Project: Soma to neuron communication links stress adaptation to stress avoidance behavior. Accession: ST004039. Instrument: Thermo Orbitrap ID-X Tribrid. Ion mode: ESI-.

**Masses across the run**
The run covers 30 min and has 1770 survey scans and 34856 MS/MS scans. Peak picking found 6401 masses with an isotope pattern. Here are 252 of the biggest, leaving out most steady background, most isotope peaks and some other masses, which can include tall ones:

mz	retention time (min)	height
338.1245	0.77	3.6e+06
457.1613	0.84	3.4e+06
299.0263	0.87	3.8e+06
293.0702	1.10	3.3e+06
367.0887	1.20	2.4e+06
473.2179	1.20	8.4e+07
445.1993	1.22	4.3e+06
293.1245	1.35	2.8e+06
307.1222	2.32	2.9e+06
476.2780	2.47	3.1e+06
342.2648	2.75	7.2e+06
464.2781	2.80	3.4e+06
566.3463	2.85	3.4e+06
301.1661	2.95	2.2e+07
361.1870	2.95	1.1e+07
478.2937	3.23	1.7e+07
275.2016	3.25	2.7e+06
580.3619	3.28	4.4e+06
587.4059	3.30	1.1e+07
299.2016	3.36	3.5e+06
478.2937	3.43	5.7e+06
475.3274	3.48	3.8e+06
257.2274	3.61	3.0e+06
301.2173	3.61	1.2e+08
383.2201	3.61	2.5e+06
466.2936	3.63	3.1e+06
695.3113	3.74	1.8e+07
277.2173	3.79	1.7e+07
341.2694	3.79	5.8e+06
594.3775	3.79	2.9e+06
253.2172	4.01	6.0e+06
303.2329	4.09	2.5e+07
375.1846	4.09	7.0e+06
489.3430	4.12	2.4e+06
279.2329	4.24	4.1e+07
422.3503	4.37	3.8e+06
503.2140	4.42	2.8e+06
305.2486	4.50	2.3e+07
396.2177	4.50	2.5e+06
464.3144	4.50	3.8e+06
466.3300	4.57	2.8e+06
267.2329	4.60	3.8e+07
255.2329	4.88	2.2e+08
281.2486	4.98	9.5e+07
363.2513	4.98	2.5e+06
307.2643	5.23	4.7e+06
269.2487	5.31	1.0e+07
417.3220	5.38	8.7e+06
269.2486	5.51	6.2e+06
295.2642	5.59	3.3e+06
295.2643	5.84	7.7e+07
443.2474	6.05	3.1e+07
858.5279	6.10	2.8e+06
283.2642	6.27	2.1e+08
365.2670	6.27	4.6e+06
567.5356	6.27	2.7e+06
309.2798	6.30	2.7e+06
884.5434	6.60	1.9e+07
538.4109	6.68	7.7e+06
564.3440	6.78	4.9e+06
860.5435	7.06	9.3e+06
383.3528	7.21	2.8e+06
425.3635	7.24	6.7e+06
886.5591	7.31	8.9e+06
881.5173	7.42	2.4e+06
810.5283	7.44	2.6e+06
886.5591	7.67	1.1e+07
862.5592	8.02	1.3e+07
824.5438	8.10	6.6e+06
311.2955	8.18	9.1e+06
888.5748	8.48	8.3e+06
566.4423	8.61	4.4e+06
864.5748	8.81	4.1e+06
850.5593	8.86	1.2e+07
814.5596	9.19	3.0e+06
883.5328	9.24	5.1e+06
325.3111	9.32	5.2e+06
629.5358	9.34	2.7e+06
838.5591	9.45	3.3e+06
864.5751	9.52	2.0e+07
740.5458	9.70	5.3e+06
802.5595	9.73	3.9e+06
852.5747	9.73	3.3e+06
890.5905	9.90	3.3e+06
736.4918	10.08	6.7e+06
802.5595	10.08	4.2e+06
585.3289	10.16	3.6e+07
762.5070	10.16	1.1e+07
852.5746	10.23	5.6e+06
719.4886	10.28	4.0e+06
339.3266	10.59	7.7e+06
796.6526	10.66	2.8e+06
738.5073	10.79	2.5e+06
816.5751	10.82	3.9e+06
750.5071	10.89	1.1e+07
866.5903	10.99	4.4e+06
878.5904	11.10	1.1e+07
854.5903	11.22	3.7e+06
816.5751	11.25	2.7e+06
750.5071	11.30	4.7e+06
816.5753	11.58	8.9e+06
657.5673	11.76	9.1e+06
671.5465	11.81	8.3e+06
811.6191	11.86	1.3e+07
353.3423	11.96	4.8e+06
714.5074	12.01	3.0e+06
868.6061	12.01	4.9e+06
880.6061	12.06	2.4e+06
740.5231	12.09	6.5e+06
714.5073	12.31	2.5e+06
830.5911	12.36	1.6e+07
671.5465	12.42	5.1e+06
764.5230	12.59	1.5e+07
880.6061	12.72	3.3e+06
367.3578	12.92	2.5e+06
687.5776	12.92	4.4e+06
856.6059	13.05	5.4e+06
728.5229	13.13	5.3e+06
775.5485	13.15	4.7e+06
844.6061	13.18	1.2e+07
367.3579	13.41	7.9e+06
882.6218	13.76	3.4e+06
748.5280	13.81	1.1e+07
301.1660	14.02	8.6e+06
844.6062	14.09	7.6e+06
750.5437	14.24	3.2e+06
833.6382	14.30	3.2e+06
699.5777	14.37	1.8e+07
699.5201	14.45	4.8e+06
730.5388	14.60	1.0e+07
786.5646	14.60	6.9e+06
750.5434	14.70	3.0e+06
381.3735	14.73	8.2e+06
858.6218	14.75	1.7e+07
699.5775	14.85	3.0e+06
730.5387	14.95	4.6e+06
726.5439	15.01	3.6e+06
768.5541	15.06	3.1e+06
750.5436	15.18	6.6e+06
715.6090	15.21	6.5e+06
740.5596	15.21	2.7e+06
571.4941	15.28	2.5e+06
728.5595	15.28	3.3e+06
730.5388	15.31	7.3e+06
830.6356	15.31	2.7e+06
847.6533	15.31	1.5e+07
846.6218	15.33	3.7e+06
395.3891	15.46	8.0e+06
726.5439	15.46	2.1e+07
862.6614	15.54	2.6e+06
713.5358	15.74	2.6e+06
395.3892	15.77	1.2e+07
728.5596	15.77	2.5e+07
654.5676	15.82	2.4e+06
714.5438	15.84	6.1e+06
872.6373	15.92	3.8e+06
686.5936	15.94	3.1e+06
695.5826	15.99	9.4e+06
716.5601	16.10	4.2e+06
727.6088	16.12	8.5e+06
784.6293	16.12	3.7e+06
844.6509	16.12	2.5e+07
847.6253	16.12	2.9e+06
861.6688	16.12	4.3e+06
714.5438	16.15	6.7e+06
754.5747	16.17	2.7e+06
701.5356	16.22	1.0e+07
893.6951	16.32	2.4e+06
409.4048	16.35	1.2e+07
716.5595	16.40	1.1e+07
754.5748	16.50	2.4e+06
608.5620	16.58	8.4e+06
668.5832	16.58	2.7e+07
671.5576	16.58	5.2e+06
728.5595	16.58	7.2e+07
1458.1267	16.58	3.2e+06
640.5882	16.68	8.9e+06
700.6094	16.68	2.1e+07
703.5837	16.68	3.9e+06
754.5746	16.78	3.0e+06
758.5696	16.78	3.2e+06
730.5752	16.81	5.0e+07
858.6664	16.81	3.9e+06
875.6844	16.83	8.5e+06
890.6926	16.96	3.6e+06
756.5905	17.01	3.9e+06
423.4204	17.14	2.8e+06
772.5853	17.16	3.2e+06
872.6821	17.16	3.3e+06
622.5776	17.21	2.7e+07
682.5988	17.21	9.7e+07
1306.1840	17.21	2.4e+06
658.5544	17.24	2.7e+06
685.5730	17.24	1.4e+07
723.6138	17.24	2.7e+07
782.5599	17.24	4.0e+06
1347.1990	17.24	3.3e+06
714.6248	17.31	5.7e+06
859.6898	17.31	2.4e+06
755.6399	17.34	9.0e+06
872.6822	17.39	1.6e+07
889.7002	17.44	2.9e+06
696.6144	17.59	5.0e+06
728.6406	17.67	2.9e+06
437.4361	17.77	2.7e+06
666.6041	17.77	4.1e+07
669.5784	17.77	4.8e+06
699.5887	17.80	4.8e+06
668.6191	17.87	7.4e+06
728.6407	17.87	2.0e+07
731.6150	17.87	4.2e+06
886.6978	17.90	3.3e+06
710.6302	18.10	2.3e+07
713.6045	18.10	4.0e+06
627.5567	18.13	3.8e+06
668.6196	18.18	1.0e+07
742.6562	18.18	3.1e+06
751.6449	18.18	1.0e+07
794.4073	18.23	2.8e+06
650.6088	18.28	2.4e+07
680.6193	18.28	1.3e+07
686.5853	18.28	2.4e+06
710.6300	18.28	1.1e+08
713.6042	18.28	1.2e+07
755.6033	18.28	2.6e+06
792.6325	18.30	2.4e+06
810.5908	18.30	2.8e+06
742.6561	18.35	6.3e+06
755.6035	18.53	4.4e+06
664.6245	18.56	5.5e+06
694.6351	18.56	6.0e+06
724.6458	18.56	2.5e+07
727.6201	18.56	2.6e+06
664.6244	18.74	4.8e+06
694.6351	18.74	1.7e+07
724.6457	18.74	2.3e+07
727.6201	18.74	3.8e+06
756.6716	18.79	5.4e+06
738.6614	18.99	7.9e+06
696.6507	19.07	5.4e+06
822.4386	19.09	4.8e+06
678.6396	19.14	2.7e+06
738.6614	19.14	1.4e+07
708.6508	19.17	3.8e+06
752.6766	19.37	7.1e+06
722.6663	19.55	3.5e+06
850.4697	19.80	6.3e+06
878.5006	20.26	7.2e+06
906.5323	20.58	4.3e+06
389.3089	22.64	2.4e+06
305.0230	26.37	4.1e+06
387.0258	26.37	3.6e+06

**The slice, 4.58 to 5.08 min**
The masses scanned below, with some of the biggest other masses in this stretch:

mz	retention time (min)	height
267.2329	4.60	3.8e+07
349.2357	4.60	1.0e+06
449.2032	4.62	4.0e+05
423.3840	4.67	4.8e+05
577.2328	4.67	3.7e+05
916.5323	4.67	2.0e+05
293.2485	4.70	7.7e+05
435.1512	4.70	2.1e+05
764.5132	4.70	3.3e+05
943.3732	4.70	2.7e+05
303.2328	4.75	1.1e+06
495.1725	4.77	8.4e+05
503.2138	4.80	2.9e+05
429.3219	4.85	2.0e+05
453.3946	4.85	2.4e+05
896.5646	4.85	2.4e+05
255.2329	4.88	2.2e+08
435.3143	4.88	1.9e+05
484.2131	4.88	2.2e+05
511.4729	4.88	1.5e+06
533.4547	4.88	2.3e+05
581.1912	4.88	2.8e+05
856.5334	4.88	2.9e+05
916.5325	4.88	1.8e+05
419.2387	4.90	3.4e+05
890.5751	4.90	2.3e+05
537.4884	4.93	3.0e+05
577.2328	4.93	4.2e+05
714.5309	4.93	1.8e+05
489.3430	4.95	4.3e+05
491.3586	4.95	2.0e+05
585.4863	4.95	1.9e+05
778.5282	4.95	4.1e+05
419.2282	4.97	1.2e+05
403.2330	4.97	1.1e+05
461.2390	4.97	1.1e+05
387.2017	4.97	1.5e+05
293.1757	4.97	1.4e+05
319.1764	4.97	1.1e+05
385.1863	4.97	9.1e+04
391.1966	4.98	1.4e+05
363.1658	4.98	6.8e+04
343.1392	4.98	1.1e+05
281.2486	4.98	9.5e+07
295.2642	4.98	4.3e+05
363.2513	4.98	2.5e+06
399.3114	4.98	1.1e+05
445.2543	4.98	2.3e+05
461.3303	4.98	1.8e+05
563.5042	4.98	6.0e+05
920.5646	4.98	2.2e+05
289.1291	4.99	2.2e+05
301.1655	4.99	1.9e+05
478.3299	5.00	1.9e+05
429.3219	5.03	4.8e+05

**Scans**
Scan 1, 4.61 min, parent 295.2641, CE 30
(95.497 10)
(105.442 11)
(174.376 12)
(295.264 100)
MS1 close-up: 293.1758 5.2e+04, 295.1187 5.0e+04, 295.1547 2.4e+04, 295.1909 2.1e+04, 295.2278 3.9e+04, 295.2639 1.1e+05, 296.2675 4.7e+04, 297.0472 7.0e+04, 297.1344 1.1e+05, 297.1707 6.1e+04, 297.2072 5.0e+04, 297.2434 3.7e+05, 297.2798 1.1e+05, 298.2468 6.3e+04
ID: Ion formula probably C19H35O2-. Another ion of the same compound would help confirm this. The spectrum may be mixed.

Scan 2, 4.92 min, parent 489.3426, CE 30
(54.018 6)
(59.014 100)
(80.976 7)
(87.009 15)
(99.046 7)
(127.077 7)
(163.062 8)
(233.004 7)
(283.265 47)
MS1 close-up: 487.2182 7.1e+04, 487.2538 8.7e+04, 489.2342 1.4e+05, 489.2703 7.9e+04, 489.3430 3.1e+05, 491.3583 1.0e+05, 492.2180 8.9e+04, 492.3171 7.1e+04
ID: Ion formula probably C26H49O8-. Another ion of the same compound would help confirm this.
Peak assignments: 59.014 = C2H3O2- | 87.009 = C3H3O3- | 99.046 = C5H7O2- | 127.077 = C7H11O2- | 163.062 = C6H11O5- | 283.265 = C18H35O2-

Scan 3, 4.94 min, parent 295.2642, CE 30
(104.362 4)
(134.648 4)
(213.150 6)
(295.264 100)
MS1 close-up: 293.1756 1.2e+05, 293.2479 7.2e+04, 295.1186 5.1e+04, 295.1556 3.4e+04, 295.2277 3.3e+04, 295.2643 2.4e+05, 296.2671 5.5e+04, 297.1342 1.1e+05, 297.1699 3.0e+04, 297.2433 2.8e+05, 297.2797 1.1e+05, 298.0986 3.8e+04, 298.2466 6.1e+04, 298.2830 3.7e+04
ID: Ion formula probably C19H35O2-. This scan alone may not settle the call.

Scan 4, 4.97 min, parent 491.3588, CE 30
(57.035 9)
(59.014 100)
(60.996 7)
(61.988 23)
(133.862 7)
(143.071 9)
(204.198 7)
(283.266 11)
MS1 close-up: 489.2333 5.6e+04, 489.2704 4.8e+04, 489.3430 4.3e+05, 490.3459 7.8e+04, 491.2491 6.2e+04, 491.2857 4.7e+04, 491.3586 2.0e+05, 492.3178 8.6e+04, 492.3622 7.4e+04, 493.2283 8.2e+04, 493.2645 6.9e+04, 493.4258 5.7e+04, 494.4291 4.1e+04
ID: Not annotated.

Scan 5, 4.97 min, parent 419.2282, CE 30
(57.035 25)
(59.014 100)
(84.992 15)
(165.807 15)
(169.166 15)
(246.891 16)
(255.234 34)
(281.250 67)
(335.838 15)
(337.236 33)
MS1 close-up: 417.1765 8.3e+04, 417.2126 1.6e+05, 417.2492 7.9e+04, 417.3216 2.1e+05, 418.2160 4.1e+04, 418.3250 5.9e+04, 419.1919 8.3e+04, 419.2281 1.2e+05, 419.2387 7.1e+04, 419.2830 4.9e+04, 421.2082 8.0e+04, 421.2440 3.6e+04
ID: Composition C20H35O9-; not identified further. This scan alone may not settle the call. The spectrum may be mixed.

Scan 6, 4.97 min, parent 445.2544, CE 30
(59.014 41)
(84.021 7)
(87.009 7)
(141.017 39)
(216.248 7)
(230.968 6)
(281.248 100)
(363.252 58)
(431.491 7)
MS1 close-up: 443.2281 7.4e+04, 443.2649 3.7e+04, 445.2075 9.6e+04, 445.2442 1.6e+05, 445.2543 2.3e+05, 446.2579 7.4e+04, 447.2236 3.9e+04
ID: Unassigned. The spectrum may be mixed.

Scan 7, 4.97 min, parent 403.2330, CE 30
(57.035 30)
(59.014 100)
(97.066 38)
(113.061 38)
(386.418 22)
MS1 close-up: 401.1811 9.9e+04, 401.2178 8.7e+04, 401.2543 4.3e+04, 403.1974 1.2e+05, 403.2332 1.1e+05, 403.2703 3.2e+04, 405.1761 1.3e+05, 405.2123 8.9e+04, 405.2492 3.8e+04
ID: Composition C20H35O8-; not identified further.
Peak assignments: 57.035 = C3H5O- | 59.014 = C2H3O2- | 97.066 = C6H9O- | 113.061 = C6H9O2-

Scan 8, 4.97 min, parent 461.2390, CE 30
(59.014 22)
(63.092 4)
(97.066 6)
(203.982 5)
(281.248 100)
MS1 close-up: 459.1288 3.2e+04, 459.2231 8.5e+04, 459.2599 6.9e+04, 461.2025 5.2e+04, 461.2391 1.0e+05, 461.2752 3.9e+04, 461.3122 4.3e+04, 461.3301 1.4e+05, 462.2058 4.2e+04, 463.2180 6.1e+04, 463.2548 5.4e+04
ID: Ion formula probably C22H37O10-. Another ion of the same compound would help confirm this. The spectrum may be mixed.
Peak assignments: 59.014 = C2H3O2- | 97.066 = C6H9O- | 281.248 = C18H33O2-

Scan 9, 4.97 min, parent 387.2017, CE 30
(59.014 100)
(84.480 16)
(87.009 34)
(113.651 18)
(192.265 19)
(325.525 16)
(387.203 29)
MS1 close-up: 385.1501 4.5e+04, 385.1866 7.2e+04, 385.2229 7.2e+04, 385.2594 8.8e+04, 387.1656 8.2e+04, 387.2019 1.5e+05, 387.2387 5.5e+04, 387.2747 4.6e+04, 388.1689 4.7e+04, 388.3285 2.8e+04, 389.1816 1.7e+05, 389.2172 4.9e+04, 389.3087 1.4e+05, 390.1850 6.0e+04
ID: Composition C19H31O8-; not identified further. The spectrum may be mixed.
Peak assignments: 59.014 = C2H3O2- | 87.009 = C3H3O3- | 387.203 = precursor

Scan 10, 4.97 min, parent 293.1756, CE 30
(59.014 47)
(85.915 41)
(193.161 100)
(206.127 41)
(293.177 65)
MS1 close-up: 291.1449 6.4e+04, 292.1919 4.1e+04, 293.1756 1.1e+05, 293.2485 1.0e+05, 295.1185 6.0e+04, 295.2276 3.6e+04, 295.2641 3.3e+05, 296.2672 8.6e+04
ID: Composition C17H25O4-; not identified further.
Peak assignments: 59.014 = C2H3O2- | 193.161 = C13H21O- | 293.177 = precursor

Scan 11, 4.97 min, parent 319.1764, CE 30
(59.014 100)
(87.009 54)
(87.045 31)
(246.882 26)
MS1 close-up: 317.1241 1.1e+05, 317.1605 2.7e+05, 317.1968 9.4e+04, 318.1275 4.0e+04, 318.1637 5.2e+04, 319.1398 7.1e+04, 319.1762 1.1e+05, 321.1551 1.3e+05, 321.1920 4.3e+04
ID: Ion formula probably C15H27O7-.
Peak assignments: 59.014 = C2H3O2- | 87.009 = C3H3O3- | 87.045 = C4H7O2-

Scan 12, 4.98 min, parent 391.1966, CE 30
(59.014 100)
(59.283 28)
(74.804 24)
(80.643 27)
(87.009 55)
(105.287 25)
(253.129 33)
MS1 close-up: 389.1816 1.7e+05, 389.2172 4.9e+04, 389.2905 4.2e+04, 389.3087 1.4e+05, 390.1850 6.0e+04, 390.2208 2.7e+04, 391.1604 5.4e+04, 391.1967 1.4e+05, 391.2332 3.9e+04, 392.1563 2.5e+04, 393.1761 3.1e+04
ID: Ion formula probably C18H31O9-.
Peak assignments: 59.014 = C2H3O2- | 87.009 = C3H3O3- | 253.129 = C10H21O7-

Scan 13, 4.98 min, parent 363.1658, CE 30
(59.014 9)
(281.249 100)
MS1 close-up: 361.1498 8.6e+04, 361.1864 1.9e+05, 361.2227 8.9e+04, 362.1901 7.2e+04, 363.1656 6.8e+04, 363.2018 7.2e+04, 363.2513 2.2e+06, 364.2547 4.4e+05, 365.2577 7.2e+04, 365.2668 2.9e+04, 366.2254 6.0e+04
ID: Ion formula probably C16H27O9-. This scan alone may not settle the call. Some main peaks are unassigned, so the spectrum may be mixed. The spectrum may be mixed.

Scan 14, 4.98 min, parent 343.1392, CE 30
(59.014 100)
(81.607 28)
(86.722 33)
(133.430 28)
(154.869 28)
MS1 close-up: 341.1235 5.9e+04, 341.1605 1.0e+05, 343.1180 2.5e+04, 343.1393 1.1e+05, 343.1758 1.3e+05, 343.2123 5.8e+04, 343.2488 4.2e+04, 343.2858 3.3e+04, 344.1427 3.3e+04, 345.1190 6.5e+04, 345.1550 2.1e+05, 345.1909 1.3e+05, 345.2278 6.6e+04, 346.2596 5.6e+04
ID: Composition C16H23O8-; not identified further. This scan alone may not settle the call. The spectrum may be mixed.

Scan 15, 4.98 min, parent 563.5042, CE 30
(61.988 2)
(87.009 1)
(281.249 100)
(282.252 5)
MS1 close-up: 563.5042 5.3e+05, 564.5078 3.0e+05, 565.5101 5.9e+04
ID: Composition C36H67O4-; not identified further. Likely class: Fatty Acyls.
Peak assignments: 281.249 = C18H33O2-

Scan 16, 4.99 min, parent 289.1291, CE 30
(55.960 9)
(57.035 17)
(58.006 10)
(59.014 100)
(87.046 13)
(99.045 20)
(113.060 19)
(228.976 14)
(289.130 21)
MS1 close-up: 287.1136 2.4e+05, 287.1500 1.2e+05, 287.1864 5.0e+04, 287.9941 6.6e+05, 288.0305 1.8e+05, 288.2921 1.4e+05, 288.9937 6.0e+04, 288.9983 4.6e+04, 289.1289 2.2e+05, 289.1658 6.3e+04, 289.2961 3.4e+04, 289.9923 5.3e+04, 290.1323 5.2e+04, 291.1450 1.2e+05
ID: Ion formula probably C13H21O7-.
Peak assignments: 57.035 = C3H5O- | 59.014 = C2H3O2- | 87.046 = C4H7O2- | 99.045 = C5H7O2- | 113.060 = C6H9O2- | 289.130 = precursor

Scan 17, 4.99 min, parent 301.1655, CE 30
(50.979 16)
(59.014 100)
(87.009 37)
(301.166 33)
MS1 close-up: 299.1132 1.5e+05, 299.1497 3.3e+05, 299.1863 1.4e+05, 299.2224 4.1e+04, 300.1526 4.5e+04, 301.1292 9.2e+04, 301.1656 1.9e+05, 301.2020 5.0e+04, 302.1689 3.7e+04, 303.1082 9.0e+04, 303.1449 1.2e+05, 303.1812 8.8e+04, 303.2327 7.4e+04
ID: Composition C15H25O6-; not identified further.
Peak assignments: 59.014 = C2H3O2- | 87.009 = C3H3O3- | 301.166 = precursor

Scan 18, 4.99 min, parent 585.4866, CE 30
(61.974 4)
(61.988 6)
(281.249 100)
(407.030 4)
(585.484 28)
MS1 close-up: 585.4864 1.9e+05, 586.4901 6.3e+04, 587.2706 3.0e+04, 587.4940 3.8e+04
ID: Composition C36H66NaO4-; not identified further. Another ion of the same compound would help confirm this.
Peak assignments: 281.249 = C18H33O2- | 585.484 = precursor

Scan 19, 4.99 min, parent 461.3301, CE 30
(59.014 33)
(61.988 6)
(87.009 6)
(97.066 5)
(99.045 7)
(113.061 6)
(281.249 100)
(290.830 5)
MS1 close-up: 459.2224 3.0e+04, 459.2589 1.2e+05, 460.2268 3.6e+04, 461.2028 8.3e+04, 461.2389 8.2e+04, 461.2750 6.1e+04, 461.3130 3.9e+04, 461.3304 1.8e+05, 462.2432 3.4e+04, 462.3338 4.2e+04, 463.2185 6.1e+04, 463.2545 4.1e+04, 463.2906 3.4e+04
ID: Tentative formulas, best first: C25H49O5S- 0.62; C27H46N2O2P- 0.18. The first would be C25H50O5S as [M-H]-. Assuming C25H49O5S-: peaks explained: 281.249 C18H33O2-, 113.061 C6H9O2-, 99.045 C5H7O2-, 97.066 C6H9O-, 87.009 C3H3O3-, 59.014 C2H3O2-. The spectrum may be mixed.

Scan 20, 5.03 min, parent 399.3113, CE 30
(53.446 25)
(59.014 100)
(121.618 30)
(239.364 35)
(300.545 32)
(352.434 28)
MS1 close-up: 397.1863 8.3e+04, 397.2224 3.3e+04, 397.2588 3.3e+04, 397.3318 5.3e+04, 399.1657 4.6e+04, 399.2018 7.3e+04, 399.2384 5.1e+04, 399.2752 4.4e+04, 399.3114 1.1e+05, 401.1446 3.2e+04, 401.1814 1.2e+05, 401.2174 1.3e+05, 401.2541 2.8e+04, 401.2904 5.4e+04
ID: Ion formula probably C23H43O5-. This scan alone may not settle the call. Some main peaks are unassigned, so the spectrum may be mixed. The spectrum may be mixed.

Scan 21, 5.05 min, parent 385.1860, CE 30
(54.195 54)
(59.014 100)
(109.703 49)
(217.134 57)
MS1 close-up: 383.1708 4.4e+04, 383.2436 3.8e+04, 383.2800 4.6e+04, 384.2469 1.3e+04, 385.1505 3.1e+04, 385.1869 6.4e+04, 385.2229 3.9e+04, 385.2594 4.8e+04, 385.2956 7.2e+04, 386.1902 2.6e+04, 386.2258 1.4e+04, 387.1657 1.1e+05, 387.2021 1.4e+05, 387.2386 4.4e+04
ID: Composition C19H29O8-; not identified further. This scan alone may not settle the call. The spectrum may be mixed.

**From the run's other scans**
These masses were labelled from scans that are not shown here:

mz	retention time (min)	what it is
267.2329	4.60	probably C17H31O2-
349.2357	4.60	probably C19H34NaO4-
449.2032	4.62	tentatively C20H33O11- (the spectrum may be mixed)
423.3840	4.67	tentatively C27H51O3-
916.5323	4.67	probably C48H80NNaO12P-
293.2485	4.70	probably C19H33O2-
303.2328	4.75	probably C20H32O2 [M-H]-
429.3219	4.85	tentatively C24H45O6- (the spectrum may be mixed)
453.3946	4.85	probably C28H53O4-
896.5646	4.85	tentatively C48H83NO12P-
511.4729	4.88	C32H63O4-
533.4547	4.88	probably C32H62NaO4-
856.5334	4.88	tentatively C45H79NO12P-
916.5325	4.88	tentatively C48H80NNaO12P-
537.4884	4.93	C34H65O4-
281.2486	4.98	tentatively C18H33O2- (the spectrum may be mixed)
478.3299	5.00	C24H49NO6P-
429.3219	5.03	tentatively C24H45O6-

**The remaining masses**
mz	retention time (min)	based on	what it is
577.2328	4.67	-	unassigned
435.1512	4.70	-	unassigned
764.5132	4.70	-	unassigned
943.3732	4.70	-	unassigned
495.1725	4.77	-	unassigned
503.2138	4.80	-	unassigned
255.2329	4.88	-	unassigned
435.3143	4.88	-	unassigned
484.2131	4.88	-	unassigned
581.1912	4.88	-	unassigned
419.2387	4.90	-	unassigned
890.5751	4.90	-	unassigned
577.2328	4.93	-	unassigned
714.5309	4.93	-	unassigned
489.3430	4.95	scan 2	tentatively C26H49O8-
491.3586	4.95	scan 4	unassigned
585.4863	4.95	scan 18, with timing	probably [2M+Na-2H]- of the molecule that gives 281.2486 (tentatively C18H34O2)
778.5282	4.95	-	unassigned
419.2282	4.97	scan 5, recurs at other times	probably C20H35O9- (the spectrum may be mixed) (perhaps background, or a peak's tail)
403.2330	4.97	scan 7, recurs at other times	C20H35O8- (perhaps background, or a peak's tail)
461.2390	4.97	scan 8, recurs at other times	tentatively C22H37O10- (the spectrum may be mixed) (perhaps background, or a peak's tail)
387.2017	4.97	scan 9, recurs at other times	C19H31O8- (the spectrum may be mixed) (perhaps background, or a peak's tail)
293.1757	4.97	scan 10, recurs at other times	C17H25O4- (perhaps background, or a peak's tail)
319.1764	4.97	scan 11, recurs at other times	tentatively C15H27O7- (perhaps background, or a peak's tail)
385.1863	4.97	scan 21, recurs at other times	probably C19H29O8- (the spectrum may be mixed) (perhaps background, or a peak's tail)
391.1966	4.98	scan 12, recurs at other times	tentatively C18H31O9- (perhaps background, or a peak's tail)
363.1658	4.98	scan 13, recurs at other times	tentatively C16H27O9- (the spectrum may be mixed) (perhaps background, or a peak's tail)
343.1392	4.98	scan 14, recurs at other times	probably C16H23O8- (the spectrum may be mixed) (perhaps background, or a peak's tail)
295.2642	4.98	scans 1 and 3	tentatively C19H35O2- (the spectrum may be mixed)
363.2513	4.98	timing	probably [M-H+CH3COONa]- of the molecule that gives 281.2486 (tentatively C18H34O2)
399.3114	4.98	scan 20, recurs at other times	tentatively C23H43O5- (the spectrum may be mixed) (perhaps background, or a peak's tail)
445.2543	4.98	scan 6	unassigned
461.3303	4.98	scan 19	unassigned
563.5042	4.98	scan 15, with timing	probably [2M-H]- of the molecule that gives 281.2486 (tentatively C18H34O2)
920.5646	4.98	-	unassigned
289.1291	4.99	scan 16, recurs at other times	tentatively C13H21O7- (perhaps background, or a peak's tail)
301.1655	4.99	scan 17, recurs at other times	C15H25O6- (perhaps background, or a peak's tail)

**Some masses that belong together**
- At 4.98 min, 4 masses probably come from one molecule, C18H34O2: 281.2486 [M-H]-, 363.2513 [M-H+CH3COONa]-, 563.5042 [2M-H]- and 585.4863 [2M+Na-2H]-.